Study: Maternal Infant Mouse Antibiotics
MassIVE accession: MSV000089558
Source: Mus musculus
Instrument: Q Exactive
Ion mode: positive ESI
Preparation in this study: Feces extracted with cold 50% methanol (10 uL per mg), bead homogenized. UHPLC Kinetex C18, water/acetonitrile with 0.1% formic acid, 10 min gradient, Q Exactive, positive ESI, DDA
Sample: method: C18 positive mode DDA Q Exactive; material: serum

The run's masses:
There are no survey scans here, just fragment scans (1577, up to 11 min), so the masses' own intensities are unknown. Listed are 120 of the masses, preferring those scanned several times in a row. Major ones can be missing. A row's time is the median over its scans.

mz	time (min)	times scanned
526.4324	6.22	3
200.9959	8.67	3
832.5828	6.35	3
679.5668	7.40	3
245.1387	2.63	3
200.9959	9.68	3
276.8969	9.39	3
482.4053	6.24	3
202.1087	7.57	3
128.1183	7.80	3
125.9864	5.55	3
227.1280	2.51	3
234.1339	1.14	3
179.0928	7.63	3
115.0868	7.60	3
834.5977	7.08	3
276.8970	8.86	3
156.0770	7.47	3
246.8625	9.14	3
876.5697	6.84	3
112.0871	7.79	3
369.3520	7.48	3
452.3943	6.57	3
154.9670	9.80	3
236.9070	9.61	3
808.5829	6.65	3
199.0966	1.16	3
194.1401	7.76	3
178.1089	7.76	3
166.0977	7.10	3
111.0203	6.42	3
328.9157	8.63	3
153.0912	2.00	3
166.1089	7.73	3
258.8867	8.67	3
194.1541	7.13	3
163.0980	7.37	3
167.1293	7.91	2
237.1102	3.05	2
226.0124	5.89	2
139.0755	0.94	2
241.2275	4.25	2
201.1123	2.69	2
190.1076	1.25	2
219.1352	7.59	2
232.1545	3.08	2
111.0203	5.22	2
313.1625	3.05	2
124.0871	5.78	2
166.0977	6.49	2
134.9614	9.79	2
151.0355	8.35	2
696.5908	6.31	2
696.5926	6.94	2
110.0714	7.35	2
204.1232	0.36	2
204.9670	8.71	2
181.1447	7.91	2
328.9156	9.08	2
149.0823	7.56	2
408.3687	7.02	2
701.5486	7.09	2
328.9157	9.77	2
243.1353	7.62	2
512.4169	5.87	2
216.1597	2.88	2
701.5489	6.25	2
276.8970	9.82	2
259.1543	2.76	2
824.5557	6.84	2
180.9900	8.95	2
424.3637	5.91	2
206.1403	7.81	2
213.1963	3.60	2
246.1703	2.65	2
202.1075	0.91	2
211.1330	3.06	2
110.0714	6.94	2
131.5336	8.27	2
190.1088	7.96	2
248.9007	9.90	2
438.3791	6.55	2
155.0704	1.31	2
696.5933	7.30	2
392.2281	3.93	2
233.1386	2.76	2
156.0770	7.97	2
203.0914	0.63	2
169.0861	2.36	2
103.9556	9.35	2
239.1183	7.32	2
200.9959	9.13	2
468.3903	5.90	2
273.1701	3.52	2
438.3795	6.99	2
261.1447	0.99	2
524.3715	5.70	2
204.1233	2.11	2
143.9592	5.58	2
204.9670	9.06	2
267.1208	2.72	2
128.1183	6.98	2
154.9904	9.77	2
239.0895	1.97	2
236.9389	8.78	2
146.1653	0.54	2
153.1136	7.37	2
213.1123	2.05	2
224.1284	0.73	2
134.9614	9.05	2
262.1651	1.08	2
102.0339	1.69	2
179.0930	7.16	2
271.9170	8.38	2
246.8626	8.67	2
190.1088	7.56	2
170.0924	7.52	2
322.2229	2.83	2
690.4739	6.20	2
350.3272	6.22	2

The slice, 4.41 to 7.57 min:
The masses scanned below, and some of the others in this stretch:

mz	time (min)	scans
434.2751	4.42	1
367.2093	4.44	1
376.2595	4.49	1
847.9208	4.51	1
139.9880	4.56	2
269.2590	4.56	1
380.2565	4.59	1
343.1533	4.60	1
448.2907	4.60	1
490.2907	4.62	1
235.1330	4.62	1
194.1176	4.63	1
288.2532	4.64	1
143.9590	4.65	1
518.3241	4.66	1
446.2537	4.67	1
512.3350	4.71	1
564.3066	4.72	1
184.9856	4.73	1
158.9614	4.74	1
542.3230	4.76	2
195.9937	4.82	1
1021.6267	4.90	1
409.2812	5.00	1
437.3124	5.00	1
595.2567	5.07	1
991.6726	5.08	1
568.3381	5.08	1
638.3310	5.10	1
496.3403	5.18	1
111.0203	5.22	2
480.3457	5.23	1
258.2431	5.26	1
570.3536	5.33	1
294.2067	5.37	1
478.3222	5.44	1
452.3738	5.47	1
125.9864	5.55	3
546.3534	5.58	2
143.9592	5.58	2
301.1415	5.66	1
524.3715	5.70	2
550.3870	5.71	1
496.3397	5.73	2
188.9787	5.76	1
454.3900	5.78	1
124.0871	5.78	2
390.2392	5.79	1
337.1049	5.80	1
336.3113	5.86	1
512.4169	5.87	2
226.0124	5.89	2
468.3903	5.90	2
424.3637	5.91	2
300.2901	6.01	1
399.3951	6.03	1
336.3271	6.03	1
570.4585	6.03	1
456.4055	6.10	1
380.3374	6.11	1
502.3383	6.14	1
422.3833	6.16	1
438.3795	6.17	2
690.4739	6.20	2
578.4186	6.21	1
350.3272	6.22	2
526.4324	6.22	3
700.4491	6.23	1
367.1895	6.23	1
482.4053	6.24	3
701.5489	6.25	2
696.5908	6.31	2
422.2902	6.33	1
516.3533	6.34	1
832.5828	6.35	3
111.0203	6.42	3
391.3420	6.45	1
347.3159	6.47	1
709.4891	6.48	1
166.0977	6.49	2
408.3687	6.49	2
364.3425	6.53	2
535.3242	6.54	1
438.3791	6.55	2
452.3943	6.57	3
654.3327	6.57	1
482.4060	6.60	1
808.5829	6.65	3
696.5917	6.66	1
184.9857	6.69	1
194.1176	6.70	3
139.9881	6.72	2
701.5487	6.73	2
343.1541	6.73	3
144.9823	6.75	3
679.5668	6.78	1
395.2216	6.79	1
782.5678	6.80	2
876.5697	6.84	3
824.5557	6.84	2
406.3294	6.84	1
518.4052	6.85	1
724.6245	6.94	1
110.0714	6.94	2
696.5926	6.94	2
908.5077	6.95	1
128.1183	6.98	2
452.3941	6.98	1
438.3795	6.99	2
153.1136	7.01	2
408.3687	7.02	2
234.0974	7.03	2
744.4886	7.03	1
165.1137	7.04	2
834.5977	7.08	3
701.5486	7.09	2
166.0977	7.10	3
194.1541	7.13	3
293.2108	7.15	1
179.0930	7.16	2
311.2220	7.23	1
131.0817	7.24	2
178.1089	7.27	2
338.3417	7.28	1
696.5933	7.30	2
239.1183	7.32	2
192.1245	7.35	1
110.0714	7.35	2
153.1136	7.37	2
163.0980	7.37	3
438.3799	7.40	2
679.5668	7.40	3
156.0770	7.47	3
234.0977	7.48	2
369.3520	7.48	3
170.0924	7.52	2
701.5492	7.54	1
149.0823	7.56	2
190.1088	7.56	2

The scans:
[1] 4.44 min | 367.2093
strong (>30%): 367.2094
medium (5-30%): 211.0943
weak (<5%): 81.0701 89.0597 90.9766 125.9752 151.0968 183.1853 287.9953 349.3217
Ion formula probably C18H32NaO6+. A better scan would help confirm this. (p = 0.69).
Annotated peaks:
- 81.0701 C6H9+
- 89.0597 C4H9O2+
- 151.0968 C6H15O4+
- 211.0943 C9H16NaO4+
- 367.2094 C18H32NaO6+ precursor

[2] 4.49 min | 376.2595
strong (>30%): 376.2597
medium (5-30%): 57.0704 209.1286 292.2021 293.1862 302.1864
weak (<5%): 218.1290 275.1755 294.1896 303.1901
Likely CC(C)(C)C(=O)Nc1cc(NC(=O)C(C)(C)C)cc(NC(=O)C(C)(C)C)c1 (C21H33N3O3, [M+H]+). (p = 0.74). Class: Benzene and substituted derivatives.
Chance of each structure for C21H33N3O3 [M+H]+:
- CC(C)(C)C(=O)Nc1cc(NC(=O)C(C)(C)C)cc(NC(=O)C(C)(C)C)c1 0.74
- other 0.26
Annotated peaks:
- 57.0704 C4H9+
- 209.1286 C11H17N2O2+
- 218.1290 C12H16N3O+
- 275.1755 C16H23N2O2+
- 292.2021 C16H26N3O2+ (loss of C5H8O)
- 293.1862 C16H25N2O3+ (loss of C5H9N)
- 302.1864 C17H24N3O2+ (loss of C4H10O)
- 376.2597 C21H34N3O3+ precursor

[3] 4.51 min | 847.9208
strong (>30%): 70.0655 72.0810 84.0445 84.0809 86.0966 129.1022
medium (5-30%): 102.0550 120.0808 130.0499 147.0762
By mass alone: 147.0762 C5H11N2O3+, 130.0499 C5H8NO3+, 129.1022 C6H13N2O+, 120.0808 C8H10N+, 102.0550 C4H8NO2+, 86.0966 C5H12N+, 84.0809 C5H10N+, 84.0445 C4H6NO+, 72.0810 C4H10N+, 70.0655 C4H8N+. Often a marker: 120.0808 (phenylalanine immonium), 86.0966 (leucine or isoleucine immonium), 84.0809 (lysine or pipecolate immonium); isomers are possible.

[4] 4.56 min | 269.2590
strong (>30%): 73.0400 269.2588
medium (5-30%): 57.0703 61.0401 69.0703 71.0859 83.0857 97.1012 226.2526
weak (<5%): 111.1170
Likely formula C16H32N2O ([M+H]+, ion C16H33N2O+). (p = 0.80).
Annotated peaks:
- 57.0703 C4H9+
- 69.0703 C5H9+
- 71.0859 C5H11+
- 73.0400 C2H5N2O+
- 83.0857 C6H11+
- 97.1012 C7H13+
- 111.1170 C8H15+
- 226.2526 C15H32N+ (loss of HNCO)
- 269.2588 C16H33N2O+ precursor

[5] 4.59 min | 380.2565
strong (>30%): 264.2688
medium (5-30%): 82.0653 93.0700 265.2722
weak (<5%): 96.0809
Probably SPBP 18:1;O2, C18H38NO5P, as [M+H]+. Some main peaks are unassigned, so the spectrum may be mixed.

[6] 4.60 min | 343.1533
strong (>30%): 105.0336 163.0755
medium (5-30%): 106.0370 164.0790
[M+H]+ of C20H22O5; best candidate, uncertain: Di(propylene glycol) dibenzoate, CC(COCC(C)OC(=O)c1ccccc1)OC(=O)c1ccccc1. (p = 0.61). Class: Benzene and substituted derivatives.
Chance of each structure for C20H22O5 [M+H]+:
- Di(propylene glycol) dibenzoate, CC(COCC(C)OC(=O)c1ccccc1)OC(=O)c1ccccc1 0.61
- 2-(2-benzoyloxypropoxy)propyl benzoate, CC(COC(=O)c1ccccc1)OCC(C)OC(=O)c1ccccc1 0.11
- 3-(3-benzoyloxypropoxy)propyl benzoate, O=C(OCCCOCCCOC(=O)c1ccccc1)c1ccccc1 0.10
- 2-(1-benzoyloxypropan-2-yloxy)propyl benzoate, CC(COC(=O)c1ccccc1)OC(C)COC(=O)c1ccccc1 0.09
- other 0.09
Annotated peaks:
- 105.0336 C7H5O+
- 163.0755 C10H11O2+

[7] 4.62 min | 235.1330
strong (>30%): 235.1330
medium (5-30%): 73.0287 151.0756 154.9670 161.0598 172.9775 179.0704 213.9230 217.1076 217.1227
Ion formula probably C14H19O3+. (p = 0.89).
Chance of each structure for C14H18O3 [M+H]+:
- Stiripentol, CC(C)(C)C(O)C=Cc1ccc2c(c1)OCO2 0.17
- COc1ccc(C(C)=O)cc1C(=O)CC(C)C 0.04
- other 0.79
Annotated peaks:
- 73.0287 C3H5O2+
- 151.0756 C9H11O2+ (loss of C5H8O)
- 161.0598 C10H9O2+ (loss of C4H10O)
- 179.0704 C10H11O3+ (loss of C4H8)
- 217.1227 C14H17O2+ (loss of H2O)
- 235.1330 C14H19O3+ precursor

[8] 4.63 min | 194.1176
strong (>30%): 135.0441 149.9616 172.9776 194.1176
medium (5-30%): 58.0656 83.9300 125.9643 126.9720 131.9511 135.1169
Ion formula C11H16NO2+; adduct and structure open. A better scan would help confirm this.

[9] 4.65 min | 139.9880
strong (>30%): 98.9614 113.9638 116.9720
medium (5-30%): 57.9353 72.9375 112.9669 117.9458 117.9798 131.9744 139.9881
Likely inorganic or metal-containing ion. (p = 0.80)

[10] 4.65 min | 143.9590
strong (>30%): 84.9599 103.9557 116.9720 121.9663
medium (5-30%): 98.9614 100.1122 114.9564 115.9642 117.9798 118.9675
Likely inorganic or metal-containing ion. (p = 0.80)

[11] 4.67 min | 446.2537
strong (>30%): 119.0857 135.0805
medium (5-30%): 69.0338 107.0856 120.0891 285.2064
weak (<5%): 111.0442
Likely formula C25H32O6 ([M+NH4]+, ion C25H36NO6+). (p = 0.88).
Chance of each structure for C25H32O6 [M+NH4]+:
- Cc1ccc(C2OC(C(O)CO)C3OC(c4ccc(C)c(C)c4)OC(C)C3O2)cc1C 0.13
- Cc1ccc(C2OC3COC(c4ccc(C(C)C)cc4)OC3C(C(O)CO)O2)cc1C 0.09
- Cc1ccc(C2OCC3OC(c4ccc(C(C)C)cc4)OC(C(O)CO)C3O2)cc1C 0.05
- other 0.73
Annotated peaks:
- 69.0338 C4H5O+
- 107.0856 C8H11+
- 111.0442 C6H7O2+
- 119.0857 C9H11+
- 135.0805 C9H11O+
- 285.2064 C16H29O4+

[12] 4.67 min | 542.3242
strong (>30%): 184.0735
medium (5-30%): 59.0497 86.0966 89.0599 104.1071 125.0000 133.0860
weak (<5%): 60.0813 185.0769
lysophosphatidylcholine; LPC 20:5; C28H48NO7P; [M+H]+.
Annotated peaks:
- 59.0497 C3H7O+
- 60.0813 C3H10N+
- 86.0966 C5H12N+
- 104.1071 C5H14NO+
- 125.0000 C2H6O4P+
- 184.0735 C5H15NO4P+

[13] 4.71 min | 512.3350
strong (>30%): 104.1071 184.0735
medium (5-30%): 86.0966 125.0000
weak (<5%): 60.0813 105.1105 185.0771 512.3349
Tentatively the lipid LPC 16:0;O (C24H50NO8P, [M+H]+). (p = 0.99).
Annotated peaks:
- 60.0813 C3H10N+
- 86.0966 C5H12N+
- 104.1071 C5H14NO+
- 125.0000 C2H6O4P+
- 184.0735 C5H15NO4P+
- 512.3349 C24H51NO8P+ precursor

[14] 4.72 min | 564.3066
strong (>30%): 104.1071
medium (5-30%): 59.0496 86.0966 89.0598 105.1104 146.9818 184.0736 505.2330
Comes out with scan 12, and the two masses fit one molecule, C28H48NO7P, as [M+H]+ there and [M+Na]+ here. Tentatively the lipid LPC 20:5 (C28H48NO7P, [M+Na]+). (p = 0.60).
Annotated peaks:
- 59.0496 C3H7O+
- 86.0966 C5H12N+
- 104.1071 C5H14NO+
- 146.9818 C2H5NaO4P+
- 505.2330 C25H39NaO7P+ (loss of C3H9N)

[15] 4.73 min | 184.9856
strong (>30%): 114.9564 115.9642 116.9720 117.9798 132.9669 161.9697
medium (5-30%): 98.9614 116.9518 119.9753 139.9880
Likely inorganic or metal-containing ion. (p = 0.80)

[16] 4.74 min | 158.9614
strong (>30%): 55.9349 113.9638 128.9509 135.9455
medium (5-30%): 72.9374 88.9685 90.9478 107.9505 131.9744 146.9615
Likely salt cluster ion. (p = 0.80)

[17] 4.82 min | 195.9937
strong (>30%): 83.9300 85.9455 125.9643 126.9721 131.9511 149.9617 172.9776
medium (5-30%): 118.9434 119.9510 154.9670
Likely inorganic or metal-containing ion. (p = 0.80)

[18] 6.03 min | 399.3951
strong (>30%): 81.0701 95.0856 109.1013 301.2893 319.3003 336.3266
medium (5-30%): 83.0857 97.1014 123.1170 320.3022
By mass alone: 123.1170 C9H15+, 109.1013 C8H13+, 97.1014 C7H13+, 95.0856 C7H11+, 83.0857 C6H11+, 81.0701 C6H9+. Formula candidates: C24H51N2O2+ 0.23.

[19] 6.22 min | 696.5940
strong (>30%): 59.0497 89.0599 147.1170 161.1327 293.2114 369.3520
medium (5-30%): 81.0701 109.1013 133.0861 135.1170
By mass alone: 161.1327 C12H17+, 147.1170 C11H15+, 135.1170 C10H15+, 133.0861 C6H13O3+, 109.1013 C8H13+, 89.0599 C4H9O2+, 81.0701 C6H9+, 59.0497 C3H7O+. Often a marker: 133.0861 (polyethylene glycol unit), 89.0599 (polyethylene glycol unit); isomers are possible.

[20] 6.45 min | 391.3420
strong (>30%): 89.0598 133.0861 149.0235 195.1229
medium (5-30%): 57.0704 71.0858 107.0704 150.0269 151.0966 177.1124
Tentatively 2-[2-[2-(2-tetradecoxyethoxy)ethoxy]ethoxy]ethanol, CCCCCCCCCCCCCCOCCOCCOCCOCCO or a related isomer (C22H46O5, [M+H]+). (p = 0.65). Class: Organooxygen compounds.
Annotated peaks:
- 57.0704 C4H9+
- 71.0858 C5H11+
- 107.0704 C4H11O3+
- 151.0966 C6H15O4+
- 195.1229 C8H19O5+

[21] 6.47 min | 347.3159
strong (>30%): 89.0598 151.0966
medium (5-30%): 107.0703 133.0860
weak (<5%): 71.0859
[M+H]+ of C20H42O4; probably 2-[2-(2-tetradecoxyethoxy)ethoxy]ethanol, CCCCCCCCCCCCCCOCCOCCOCCO or a near isomer. (p = 0.74). Class: Organooxygen compounds.
Annotated peaks:
- 71.0859 C5H11+
- 107.0703 C4H11O3+
- 151.0966 C6H15O4+

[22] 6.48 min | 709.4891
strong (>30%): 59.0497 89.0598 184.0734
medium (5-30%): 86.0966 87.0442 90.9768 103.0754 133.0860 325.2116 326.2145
By mass alone: 133.0860 C6H13O3+, 103.0754 C5H11O2+, 89.0598 C4H9O2+, 87.0442 C4H7O2+, 86.0966 C5H12N+, 59.0497 C3H7O+. Often a marker: 133.0860 (polyethylene glycol unit), 89.0598 (polyethylene glycol unit); isomers are possible.

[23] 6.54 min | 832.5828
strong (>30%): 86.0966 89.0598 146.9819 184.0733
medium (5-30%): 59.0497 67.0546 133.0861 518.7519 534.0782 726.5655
Ion formula probably C48H83NO8P+. A better scan would help confirm this. (p = 0.57).
Annotated peaks:
- 59.0497 C3H7O+
- 67.0546 C5H7+
- 86.0966 C5H12N+
- 184.0733 C5H15NO4P+

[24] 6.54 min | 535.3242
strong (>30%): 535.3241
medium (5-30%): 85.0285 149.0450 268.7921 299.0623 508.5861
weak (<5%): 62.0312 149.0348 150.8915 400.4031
Ion formula probably C28H48NaO8+. This ion alone may not settle the call.

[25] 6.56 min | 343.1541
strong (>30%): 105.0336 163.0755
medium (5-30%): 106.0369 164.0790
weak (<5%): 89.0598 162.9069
[M+H]+ of C20H22O5; best candidate, uncertain: Di(propylene glycol) dibenzoate, CC(COCC(C)OC(=O)c1ccccc1)OC(=O)c1ccccc1. (p = 0.60). Class: Benzene and substituted derivatives.
Chance of each structure for C20H22O5 [M+H]+:
- Di(propylene glycol) dibenzoate, CC(COCC(C)OC(=O)c1ccccc1)OC(=O)c1ccccc1 0.60
- 2-(2-benzoyloxypropoxy)propyl benzoate, CC(COC(=O)c1ccccc1)OCC(C)OC(=O)c1ccccc1 0.11
- 3-(3-benzoyloxypropoxy)propyl benzoate, O=C(OCCCOCCCOC(=O)c1ccccc1)c1ccccc1 0.10
- 2-(1-benzoyloxypropan-2-yloxy)propyl benzoate, CC(COC(=O)c1ccccc1)OC(C)COC(=O)c1ccccc1 0.09
- other 0.10
Annotated peaks:
- 105.0336 C7H5O+
- 163.0755 C10H11O2+

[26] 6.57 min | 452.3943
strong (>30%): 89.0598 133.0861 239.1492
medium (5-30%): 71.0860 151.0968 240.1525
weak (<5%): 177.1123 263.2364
[M+NH4]+ of C24H50O6; probably CCCCCCCCCCCCCCOCCOCCOCCOCCOCCO or a near isomer. (p = 0.74). Class: Organooxygen compounds.
Annotated peaks:
- 71.0860 C5H11+
- 151.0968 C6H15O4+
- 239.1492 C10H23O6+

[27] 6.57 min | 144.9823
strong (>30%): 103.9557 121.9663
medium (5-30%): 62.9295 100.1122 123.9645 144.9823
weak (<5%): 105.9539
Likely inorganic or metal-containing ion. (p = 0.80)

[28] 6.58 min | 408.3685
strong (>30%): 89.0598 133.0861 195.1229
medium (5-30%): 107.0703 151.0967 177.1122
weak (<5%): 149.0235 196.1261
Elutes with scan 20, and the two masses fit one molecule, C22H46O5, as [M+H]+ there and [M+NH4]+ here. Tentatively 2-[2-[2-(2-tetradecoxyethoxy)ethoxy]ethoxy]ethanol, CCCCCCCCCCCCCCOCCOCCOCCOCCO or a related isomer (C22H46O5, [M+NH4]+). (p = 0.63). Class: Organooxygen compounds.
Annotated peaks:
- 107.0703 C4H11O3+
- 151.0967 C6H15O4+
- 195.1229 C8H19O5+

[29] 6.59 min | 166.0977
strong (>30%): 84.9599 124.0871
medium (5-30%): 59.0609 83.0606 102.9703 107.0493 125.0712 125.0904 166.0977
Likely formula C8H11N3O ([M+H]+, ion C8H12N3O+). (p = 0.85).
Chance of each structure for C8H11N3O [M+H]+:
- N-(2,4-diaminophenyl)acetamide, CC(=O)Nc1ccc(N)cc1N 0.08
- CC(=O)Nc1cnc(C)nc1C (in silico) 0.05
- N-(2,5-dimethylpyrimidin-4-yl)acetamide, CC(=O)Nc1nc(C)ncc1C (in silico) 0.03
- other 0.84
Annotated peaks:
- 59.0609 C2H7N2+
- 83.0606 C4H7N2+ (loss of C4H5NO)
- 107.0493 C7H7O+ (loss of CH5N3)
- 124.0871 C6H10N3+ (loss of C2H2O)
- 125.0712 C6H9N2O+ (loss of C2H3N)
- 166.0977 C8H12N3O+ precursor

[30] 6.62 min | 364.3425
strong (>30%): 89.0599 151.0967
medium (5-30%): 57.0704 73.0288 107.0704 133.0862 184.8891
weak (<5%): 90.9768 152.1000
Appears at about the same time as scan 21, and the two masses fit one molecule, C20H42O4, as [M+H]+ there and [M+NH4]+ here. Tentatively 2-[2-(2-tetradecoxyethoxy)ethoxy]ethanol, CCCCCCCCCCCCCCOCCOCCOCCO or a related isomer (C20H42O4, [M+NH4]+). (p = 0.52). Class: Organooxygen compounds.
Annotated peaks:
- 57.0704 C4H9+
- 73.0288 C3H5O2+
- 107.0704 C4H11O3+
- 151.0967 C6H15O4+

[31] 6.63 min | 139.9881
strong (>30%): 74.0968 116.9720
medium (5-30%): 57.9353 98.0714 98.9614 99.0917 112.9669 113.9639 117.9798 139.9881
Likely inorganic or metal-containing ion. (p = 0.80)

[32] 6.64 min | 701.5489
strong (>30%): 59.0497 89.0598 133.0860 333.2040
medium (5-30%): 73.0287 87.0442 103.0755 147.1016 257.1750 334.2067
By mass alone: 147.1016 C7H15O3+, 133.0860 C6H13O3+, 103.0755 C5H11O2+, 89.0598 C4H9O2+, 87.0442 C4H7O2+, 73.0287 C3H5O2+. Often a marker: 133.0860 (polyethylene glycol unit), 89.0598 (polyethylene glycol unit); isomers are possible.

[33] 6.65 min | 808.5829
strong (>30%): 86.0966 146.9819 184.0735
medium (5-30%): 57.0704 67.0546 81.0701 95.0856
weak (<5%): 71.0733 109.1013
Ion formula probably C44H84NNaO8P+. (p = 0.52). Class: Glycerophospholipids.
Annotated peaks:
- 57.0704 C4H9+
- 67.0546 C5H7+
- 81.0701 C6H9+
- 86.0966 C5H12N+
- 95.0856 C7H11+
- 109.1013 C8H13+
- 146.9819 C2H5NaO4P+

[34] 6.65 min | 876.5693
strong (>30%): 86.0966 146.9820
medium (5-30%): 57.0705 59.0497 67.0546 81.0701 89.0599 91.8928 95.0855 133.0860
By mass alone: 133.0860 C6H13O3+, 95.0855 C7H11+, 89.0599 C4H9O2+, 86.0966 C5H12N+, 81.0701 C6H9+, 67.0546 C5H7+, 59.0497 C3H7O+. Often a marker: 89.0599 (polyethylene glycol unit); isomers are possible.

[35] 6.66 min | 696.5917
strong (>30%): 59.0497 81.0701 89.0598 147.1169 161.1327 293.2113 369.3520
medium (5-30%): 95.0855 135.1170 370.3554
Ion formula probably C45H78NO4+. A better scan would help confirm this. (p = 0.68).
Annotated peaks:
- 59.0497 C3H7O+
- 81.0701 C6H9+
- 95.0855 C7H11+
- 135.1170 C10H15+
- 147.1169 C11H15+
- 161.1327 C12H17+
- 293.2113 C18H29O3+
- 369.3520 C27H45+

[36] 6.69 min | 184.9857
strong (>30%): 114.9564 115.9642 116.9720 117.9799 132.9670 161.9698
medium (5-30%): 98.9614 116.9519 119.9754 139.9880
Likely inorganic or metal-containing ion. (p = 0.80)

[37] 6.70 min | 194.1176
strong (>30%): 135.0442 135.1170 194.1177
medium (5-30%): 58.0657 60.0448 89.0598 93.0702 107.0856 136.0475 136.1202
Ion formula probably C11H16NO2+. (p = 0.80).
Annotated peaks:
- 58.0657 C3H8N+
- 60.0448 C2H6NO+
- 93.0702 C7H9+
- 107.0856 C8H11+ (loss of C3H5NO2)
- 135.0442 C8H7O2+ (loss of C3H9N)
- 135.1170 C10H15+ (loss of CHNO2)
- 194.1177 C11H16NO2+ precursor

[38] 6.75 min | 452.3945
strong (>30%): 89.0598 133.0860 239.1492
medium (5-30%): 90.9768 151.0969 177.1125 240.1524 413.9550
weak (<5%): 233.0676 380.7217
[M+NH4]+ of C24H50O6; probably CCCCCCCCCCCCCCOCCOCCOCCOCCOCCO or a near isomer. (p = 0.72). Class: Organooxygen compounds.
Annotated peaks:
- 151.0969 C6H15O4+
- 239.1492 C10H23O6+

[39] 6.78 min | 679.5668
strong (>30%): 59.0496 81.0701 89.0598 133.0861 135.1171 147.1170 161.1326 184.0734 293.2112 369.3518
By mass alone: 161.1326 C12H17+, 147.1170 C11H15+, 135.1171 C10H15+, 133.0861 C6H13O3+, 89.0598 C4H9O2+, 81.0701 C6H9+, 59.0496 C3H7O+. Often a marker: 133.0861 (polyethylene glycol unit), 89.0598 (polyethylene glycol unit); isomers are possible.

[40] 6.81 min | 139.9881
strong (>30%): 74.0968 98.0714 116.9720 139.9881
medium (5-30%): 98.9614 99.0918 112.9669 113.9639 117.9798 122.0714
Likely inorganic or metal-containing ion. A better scan would help confirm this. (p = 0.78)

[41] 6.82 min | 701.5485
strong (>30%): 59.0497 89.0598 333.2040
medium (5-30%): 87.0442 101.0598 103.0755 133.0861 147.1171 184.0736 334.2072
Likely formula C45H74O4 ([M+Na]+, ion C45H74NaO4+). This ion alone may not settle the call. (p = 0.81).
Annotated peaks:
- 59.0497 C3H7O+
- 87.0442 C4H7O2+
- 101.0598 C5H9O2+
- 103.0755 C5H11O2+
- 147.1171 C11H15+
- 333.2040 C18H30NaO4+

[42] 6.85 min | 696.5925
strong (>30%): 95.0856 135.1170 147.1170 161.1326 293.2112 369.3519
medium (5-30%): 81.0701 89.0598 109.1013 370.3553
Likely formula C45H74O4 ([M+NH4]+, ion C45H78NO4+). (p = 0.87). Class: Steroids and steroid derivatives.
Annotated peaks:
- 81.0701 C6H9+
- 95.0856 C7H11+
- 109.1013 C8H13+
- 135.1170 C10H15+
- 147.1170 C11H15+
- 161.1326 C12H17+
- 293.2112 C18H29O3+
- 369.3519 C27H45+

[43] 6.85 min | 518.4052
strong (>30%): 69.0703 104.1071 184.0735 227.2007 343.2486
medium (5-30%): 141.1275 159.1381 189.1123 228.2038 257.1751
Formula candidates: C28H56NO7+ 0.75. Under C28H56NO7+: assigned ions: 343.2486 C19H35O5+, 257.1751 C14H25O4+, 227.2007 C14H27O2+, 189.1123 C9H17O4+, 159.1381 C9H19O2+, 141.1275 C9H17O+, 69.0703 C5H9+.

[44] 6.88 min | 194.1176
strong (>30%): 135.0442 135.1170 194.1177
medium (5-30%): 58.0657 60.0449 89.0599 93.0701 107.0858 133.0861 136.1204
Ion formula probably C11H16NO2+. (p = 0.80).
Annotated peaks:
- 58.0657 C3H8N+
- 60.0449 C2H6NO+
- 93.0701 C7H9+
- 107.0858 C8H11+ (loss of C3H5NO2)
- 135.0442 C8H7O2+ (loss of C3H9N)
- 135.1170 C10H15+ (loss of CHNO2)
- 194.1177 C11H16NO2+ precursor

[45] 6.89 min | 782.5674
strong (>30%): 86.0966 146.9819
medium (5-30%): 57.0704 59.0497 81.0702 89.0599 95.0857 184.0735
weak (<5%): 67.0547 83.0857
Likely formula C42H82NO8P ([M+Na]+, ion C42H82NNaO8P+). (p = 0.72). Class: Glycerophospholipids.
Annotated peaks:
- 57.0704 C4H9+
- 59.0497 C3H7O+
- 67.0547 C5H7+
- 81.0702 C6H9+
- 83.0857 C6H11+
- 86.0966 C5H12N+
- 95.0857 C7H11+
- 146.9819 C2H5NaO4P+

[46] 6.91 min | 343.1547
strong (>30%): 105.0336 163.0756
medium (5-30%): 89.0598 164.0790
[M+H]+ of C20H22O5; best candidate, uncertain: Di(propylene glycol) dibenzoate, CC(COCC(C)OC(=O)c1ccccc1)OC(=O)c1ccccc1. (p = 0.60). Class: Benzene and substituted derivatives.
Chance of each structure for C20H22O5 [M+H]+:
- Di(propylene glycol) dibenzoate, CC(COCC(C)OC(=O)c1ccccc1)OC(=O)c1ccccc1 0.60
- 2-(2-benzoyloxypropoxy)propyl benzoate, CC(COC(=O)c1ccccc1)OCC(C)OC(=O)c1ccccc1 0.11
- 3-(3-benzoyloxypropoxy)propyl benzoate, O=C(OCCCOCCCOC(=O)c1ccccc1)c1ccccc1 0.10
- 2-(1-benzoyloxypropan-2-yloxy)propyl benzoate, CC(COC(=O)c1ccccc1)OC(C)COC(=O)c1ccccc1 0.09
- other 0.10
Annotated peaks:
- 105.0336 C7H5O+
- 163.0756 C10H11O2+

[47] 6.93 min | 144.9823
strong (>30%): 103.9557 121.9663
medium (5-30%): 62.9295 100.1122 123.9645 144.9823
Likely inorganic or metal-containing ion. (p = 0.80)

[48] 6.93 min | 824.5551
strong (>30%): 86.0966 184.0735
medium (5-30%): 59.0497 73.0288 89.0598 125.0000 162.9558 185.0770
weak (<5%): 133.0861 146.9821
By mass alone: 89.0598 C4H9O2+, 86.0966 C5H12N+, 73.0288 C3H5O2+. Often a marker: 89.0598 (polyethylene glycol unit); isomers are possible.

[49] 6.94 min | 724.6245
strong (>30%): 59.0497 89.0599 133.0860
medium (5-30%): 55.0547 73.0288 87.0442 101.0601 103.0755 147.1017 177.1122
By mass alone: 147.1017 C7H15O3+, 133.0860 C6H13O3+, 103.0755 C5H11O2+, 101.0601 C5H9O2+, 89.0599 C4H9O2+, 87.0442 C4H7O2+, 73.0288 C3H5O2+, 59.0497 C3H7O+, 55.0547 C4H7+. Often a marker: 133.0860 (polyethylene glycol unit), 89.0599 (polyethylene glycol unit); isomers are possible.

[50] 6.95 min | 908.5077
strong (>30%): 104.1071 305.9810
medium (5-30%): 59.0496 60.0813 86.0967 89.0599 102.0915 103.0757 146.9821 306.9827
By mass alone: 104.1071 C5H14NO+, 103.0757 C5H11O2+, 102.0915 C5H12NO+, 89.0599 C4H9O2+, 86.0967 C5H12N+, 60.0813 C3H10N+, 59.0496 C3H7O+. Often a marker: 104.1071 (choline), 89.0599 (polyethylene glycol unit), 86.0967 (leucine or isoleucine immonium); isomers are possible.

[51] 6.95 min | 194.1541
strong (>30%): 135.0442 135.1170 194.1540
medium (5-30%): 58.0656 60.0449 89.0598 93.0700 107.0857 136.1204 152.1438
Likely formula C12H19NO ([M+H]+, ion C12H20NO+). (p = 0.82).
Chance of each structure for C12H19NO [M+H]+:
- N-(1-adamantyl)acetamide, CC(=O)NC12CC3CC(CC(C3)C1)C2 0.06
- N-(4,7,7-trimethyl-3-bicyclo[4.1.0]hept-4-enyl)acetamide, CC(=O)NC1CC2C(C=C1C)C2(C)C 0.04
- other 0.90
Annotated peaks:
- 58.0656 C3H8N+
- 60.0449 C2H6NO+
- 93.0700 C7H9+
- 107.0857 C8H11+ (loss of C4H9NO)
- 135.1170 C10H15+ (loss of C2H5NO)
- 152.1438 C10H18N+ (loss of C2H2O)
- 194.1540 C12H20NO+ precursor

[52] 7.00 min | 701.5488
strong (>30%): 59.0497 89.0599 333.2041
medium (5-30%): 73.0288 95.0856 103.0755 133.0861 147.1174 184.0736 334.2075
Likely formula C45H74O4 ([M+Na]+, ion C45H74NaO4+). This ion alone may not settle the call. (p = 0.80).
Annotated peaks:
- 59.0497 C3H7O+
- 73.0288 C3H5O2+
- 95.0856 C7H11+
- 103.0755 C5H11O2+
- 147.1174 C11H15+
- 333.2041 C18H30NaO4+

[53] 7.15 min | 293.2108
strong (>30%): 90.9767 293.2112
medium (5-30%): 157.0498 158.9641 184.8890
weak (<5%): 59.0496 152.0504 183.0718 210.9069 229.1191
By mass alone: 59.0496 C3H7O+.

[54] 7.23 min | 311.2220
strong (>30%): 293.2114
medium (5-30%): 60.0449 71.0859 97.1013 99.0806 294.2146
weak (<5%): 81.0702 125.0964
Likely formula C18H30O4 ([M+H]+, ion C18H31O4+). (p = 0.82).
Annotated peaks:
- 71.0859 C5H11+
- 81.0702 C6H9+
- 97.1013 C7H13+
- 99.0806 C6H11O+
- 125.0964 C8H13O+
- 293.2114 C18H29O3+ (loss of H2O)

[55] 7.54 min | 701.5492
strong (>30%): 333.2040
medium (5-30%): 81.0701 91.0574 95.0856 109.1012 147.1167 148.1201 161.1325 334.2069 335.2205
Likely formula C45H74O4 ([M+Na]+, ion C45H74NaO4+). This ion alone may not settle the call. (p = 0.81).
Annotated peaks:
- 81.0701 C6H9+
- 95.0856 C7H11+
- 109.1012 C8H13+
- 147.1167 C11H15+
- 161.1325 C12H17+
- 333.2040 C18H30NaO4+
- 335.2205 C18H32NaO4+

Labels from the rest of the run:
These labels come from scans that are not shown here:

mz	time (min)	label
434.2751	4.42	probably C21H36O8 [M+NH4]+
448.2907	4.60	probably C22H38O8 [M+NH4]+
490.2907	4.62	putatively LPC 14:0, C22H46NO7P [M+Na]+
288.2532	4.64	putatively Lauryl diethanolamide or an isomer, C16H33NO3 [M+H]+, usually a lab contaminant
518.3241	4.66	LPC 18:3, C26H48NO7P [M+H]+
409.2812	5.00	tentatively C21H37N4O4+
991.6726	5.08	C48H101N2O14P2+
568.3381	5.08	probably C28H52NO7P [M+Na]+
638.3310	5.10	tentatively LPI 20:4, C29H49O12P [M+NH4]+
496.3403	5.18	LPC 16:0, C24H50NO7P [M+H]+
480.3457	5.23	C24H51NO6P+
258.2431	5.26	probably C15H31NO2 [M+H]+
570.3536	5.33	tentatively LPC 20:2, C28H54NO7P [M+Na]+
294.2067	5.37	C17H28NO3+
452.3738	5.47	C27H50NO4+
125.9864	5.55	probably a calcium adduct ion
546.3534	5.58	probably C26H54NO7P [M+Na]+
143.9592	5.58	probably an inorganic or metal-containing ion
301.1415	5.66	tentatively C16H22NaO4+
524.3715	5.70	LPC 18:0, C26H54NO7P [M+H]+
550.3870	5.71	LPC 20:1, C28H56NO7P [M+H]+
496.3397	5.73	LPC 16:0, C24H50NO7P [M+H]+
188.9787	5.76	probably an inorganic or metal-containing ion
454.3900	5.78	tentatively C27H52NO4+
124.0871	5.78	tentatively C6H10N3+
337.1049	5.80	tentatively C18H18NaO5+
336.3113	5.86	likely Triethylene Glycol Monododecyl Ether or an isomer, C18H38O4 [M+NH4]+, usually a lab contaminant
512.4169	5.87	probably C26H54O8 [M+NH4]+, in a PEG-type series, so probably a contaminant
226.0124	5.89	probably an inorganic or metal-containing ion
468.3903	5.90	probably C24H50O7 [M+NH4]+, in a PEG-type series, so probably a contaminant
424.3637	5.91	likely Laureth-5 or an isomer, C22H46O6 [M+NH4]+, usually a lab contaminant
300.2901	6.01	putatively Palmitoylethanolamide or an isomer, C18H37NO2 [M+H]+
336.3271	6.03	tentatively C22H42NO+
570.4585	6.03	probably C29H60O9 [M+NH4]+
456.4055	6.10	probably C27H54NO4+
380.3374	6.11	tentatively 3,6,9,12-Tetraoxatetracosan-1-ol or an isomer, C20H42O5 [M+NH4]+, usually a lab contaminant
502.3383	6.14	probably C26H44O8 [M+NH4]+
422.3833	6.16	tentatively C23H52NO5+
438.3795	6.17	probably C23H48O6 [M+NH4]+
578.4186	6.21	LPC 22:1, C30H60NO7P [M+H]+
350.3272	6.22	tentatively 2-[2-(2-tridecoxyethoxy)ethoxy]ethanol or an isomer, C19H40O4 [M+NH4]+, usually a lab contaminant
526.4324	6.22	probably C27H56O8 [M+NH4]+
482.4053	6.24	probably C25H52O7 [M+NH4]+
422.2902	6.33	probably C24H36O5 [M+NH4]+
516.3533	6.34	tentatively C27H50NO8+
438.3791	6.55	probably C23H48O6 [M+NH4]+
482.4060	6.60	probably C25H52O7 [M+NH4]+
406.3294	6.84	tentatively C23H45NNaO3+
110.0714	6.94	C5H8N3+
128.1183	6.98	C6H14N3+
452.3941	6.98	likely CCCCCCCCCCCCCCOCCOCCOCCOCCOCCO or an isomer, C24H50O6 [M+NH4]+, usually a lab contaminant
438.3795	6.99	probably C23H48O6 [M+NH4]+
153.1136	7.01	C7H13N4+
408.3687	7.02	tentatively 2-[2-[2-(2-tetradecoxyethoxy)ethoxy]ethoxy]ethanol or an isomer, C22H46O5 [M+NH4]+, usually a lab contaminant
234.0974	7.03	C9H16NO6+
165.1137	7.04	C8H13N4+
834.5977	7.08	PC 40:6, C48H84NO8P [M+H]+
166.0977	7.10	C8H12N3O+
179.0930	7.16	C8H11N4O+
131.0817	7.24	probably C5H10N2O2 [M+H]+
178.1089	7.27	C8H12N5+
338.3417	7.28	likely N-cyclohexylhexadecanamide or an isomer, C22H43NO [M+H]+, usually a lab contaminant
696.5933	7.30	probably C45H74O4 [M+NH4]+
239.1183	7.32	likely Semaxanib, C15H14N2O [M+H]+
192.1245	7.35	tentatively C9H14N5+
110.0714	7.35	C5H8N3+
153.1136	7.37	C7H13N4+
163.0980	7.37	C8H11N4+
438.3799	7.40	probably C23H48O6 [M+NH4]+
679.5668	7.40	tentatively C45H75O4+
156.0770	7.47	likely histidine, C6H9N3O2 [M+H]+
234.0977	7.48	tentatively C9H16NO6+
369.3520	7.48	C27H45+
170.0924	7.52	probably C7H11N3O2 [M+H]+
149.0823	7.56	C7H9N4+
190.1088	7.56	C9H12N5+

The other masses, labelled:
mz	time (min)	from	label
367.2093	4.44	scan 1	tentatively C18H32NaO6+
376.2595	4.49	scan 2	likely CC(C)(C)C(=O)Nc1cc(NC(=O)C(C)(C)C)cc(NC(=O)C(C)(C)C)c1, C21H33N3O3 [M+H]+, usually a lab contaminant
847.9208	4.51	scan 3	unlabelled
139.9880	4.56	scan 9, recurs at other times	probably an inorganic or metal-containing ion (perhaps background, or a peak's tail)
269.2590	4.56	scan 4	probably C16H32N2O [M+H]+
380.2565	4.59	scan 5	likely SPBP 18:1;O2, C18H38NO5P [M+H]+ (the spectrum may be mixed)
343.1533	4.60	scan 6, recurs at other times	tentatively Di(propylene glycol) dibenzoate, C20H22O5 [M+H]+, usually a lab contaminant (perhaps background, or a peak's tail)
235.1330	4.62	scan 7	tentatively C14H19O3+
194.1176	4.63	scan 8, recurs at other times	probably C11H16NO2+ (perhaps background, or a peak's tail)
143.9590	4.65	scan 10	probably an inorganic or metal-containing ion
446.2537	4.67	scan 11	probably C25H32O6 [M+NH4]+
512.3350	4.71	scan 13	tentatively LPC 16:0;O, C24H50NO8P [M+H]+
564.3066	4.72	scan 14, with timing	probably [M+Na]+ of the molecule that gives 542.3230 (LPC 20:5)
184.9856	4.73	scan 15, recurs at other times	probably an inorganic or metal-containing ion (perhaps background, or a peak's tail)
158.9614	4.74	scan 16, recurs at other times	probably a salt cluster ion (perhaps background, or a peak's tail)
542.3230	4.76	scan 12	LPC 20:5, C28H48NO7P [M+H]+
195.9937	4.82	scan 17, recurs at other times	probably an inorganic or metal-containing ion (perhaps background, or a peak's tail)
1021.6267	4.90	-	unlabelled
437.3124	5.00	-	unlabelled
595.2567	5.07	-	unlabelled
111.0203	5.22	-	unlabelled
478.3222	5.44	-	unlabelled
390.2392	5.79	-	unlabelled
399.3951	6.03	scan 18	unlabelled
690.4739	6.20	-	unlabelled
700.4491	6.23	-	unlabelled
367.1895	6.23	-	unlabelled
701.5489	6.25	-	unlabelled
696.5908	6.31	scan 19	unlabelled
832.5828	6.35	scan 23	tentatively C48H83NO8P+
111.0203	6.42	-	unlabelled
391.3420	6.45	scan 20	tentatively 2-[2-[2-(2-tetradecoxyethoxy)ethoxy]ethoxy]ethanol or an isomer, C22H46O5 [M+H]+, usually a lab contaminant
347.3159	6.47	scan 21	likely 2-[2-(2-tetradecoxyethoxy)ethoxy]ethanol or an isomer, C20H42O4 [M+H]+, usually a lab contaminant
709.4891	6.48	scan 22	unlabelled
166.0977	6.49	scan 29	probably C8H11N3O [M+H]+
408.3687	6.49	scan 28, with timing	probably [M+NH4]+ of the molecule that gives 391.3420 (C22H46O5), usually a lab contaminant
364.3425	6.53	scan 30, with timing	probably [M+NH4]+ of the molecule that gives 347.3159 (likely 2-[2-(2-tetradecoxyethoxy)ethoxy]ethanol or an isomer), usually a lab contaminant
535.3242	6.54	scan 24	tentatively C28H48NaO8+
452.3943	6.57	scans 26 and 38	likely CCCCCCCCCCCCCCOCCOCCOCCOCCOCCO or an isomer, C24H50O6 [M+NH4]+, usually a lab contaminant
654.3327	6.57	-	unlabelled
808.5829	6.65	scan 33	tentatively C44H84NNaO8P+
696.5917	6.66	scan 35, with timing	probably [M+NH4]+ of the molecule that gives 701.5487 (C45H74O4)
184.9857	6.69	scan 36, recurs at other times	probably an inorganic or metal-containing ion (perhaps background, or a peak's tail)
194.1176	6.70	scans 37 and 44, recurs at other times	tentatively C11H16NO2+ (perhaps background, or a peak's tail)
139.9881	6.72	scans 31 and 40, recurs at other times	probably an inorganic or metal-containing ion (perhaps background, or a peak's tail)
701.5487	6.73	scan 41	probably C45H74O4 [M+Na]+
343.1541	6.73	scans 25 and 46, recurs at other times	tentatively Di(propylene glycol) dibenzoate, C20H22O5 [M+H]+, usually a lab contaminant (perhaps background, or a peak's tail)
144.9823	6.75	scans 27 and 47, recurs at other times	probably an inorganic or metal-containing ion (perhaps background, or a peak's tail)
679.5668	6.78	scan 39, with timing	probably [M+H]+ of the molecule that gives 701.5487 (C45H74O4)
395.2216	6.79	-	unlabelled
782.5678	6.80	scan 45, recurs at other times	probably C42H82NO8P [M+Na]+ (perhaps background, or a peak's tail)
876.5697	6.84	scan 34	unlabelled
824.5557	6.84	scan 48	unlabelled
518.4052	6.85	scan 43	unlabelled
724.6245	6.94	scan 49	unlabelled
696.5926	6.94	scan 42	probably C45H74O4 [M+NH4]+
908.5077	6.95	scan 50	unlabelled
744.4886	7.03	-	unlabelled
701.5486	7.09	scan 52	probably C45H74O4 [M+Na]+
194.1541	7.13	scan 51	probably C12H19NO [M+H]+
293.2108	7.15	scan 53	unlabelled
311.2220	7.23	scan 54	probably C18H30O4 [M+H]+
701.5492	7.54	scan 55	probably C45H74O4 [M+Na]+

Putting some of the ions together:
- At 4.76 min, 2 masses probably come from one molecule, LPC 20:5 (C28H48NO7P): 542.3230 [M+H]+ and 564.3066 [M+Na]+.
- At 6.45 min, 2 masses probably come from one molecule, tentatively 2-[2-[2-(2-tetradecoxyethoxy)ethoxy]ethoxy]ethanol or an isomer (C22H46O5), usually a lab contaminant: 391.3420 [M+H]+ and 408.3687 [M+NH4]+.
- At 6.47 min, 2 masses probably come from one molecule, likely 2-[2-(2-tetradecoxyethoxy)ethoxy]ethanol or an isomer (C20H42O4), usually a lab contaminant: 347.3159 [M+H]+ and 364.3425 [M+NH4]+.
- At 6.73 min, 3 masses probably come from one molecule, C45H74O4: 701.5487 [M+Na]+, 679.5668 [M+H]+ and 696.5917 [M+NH4]+.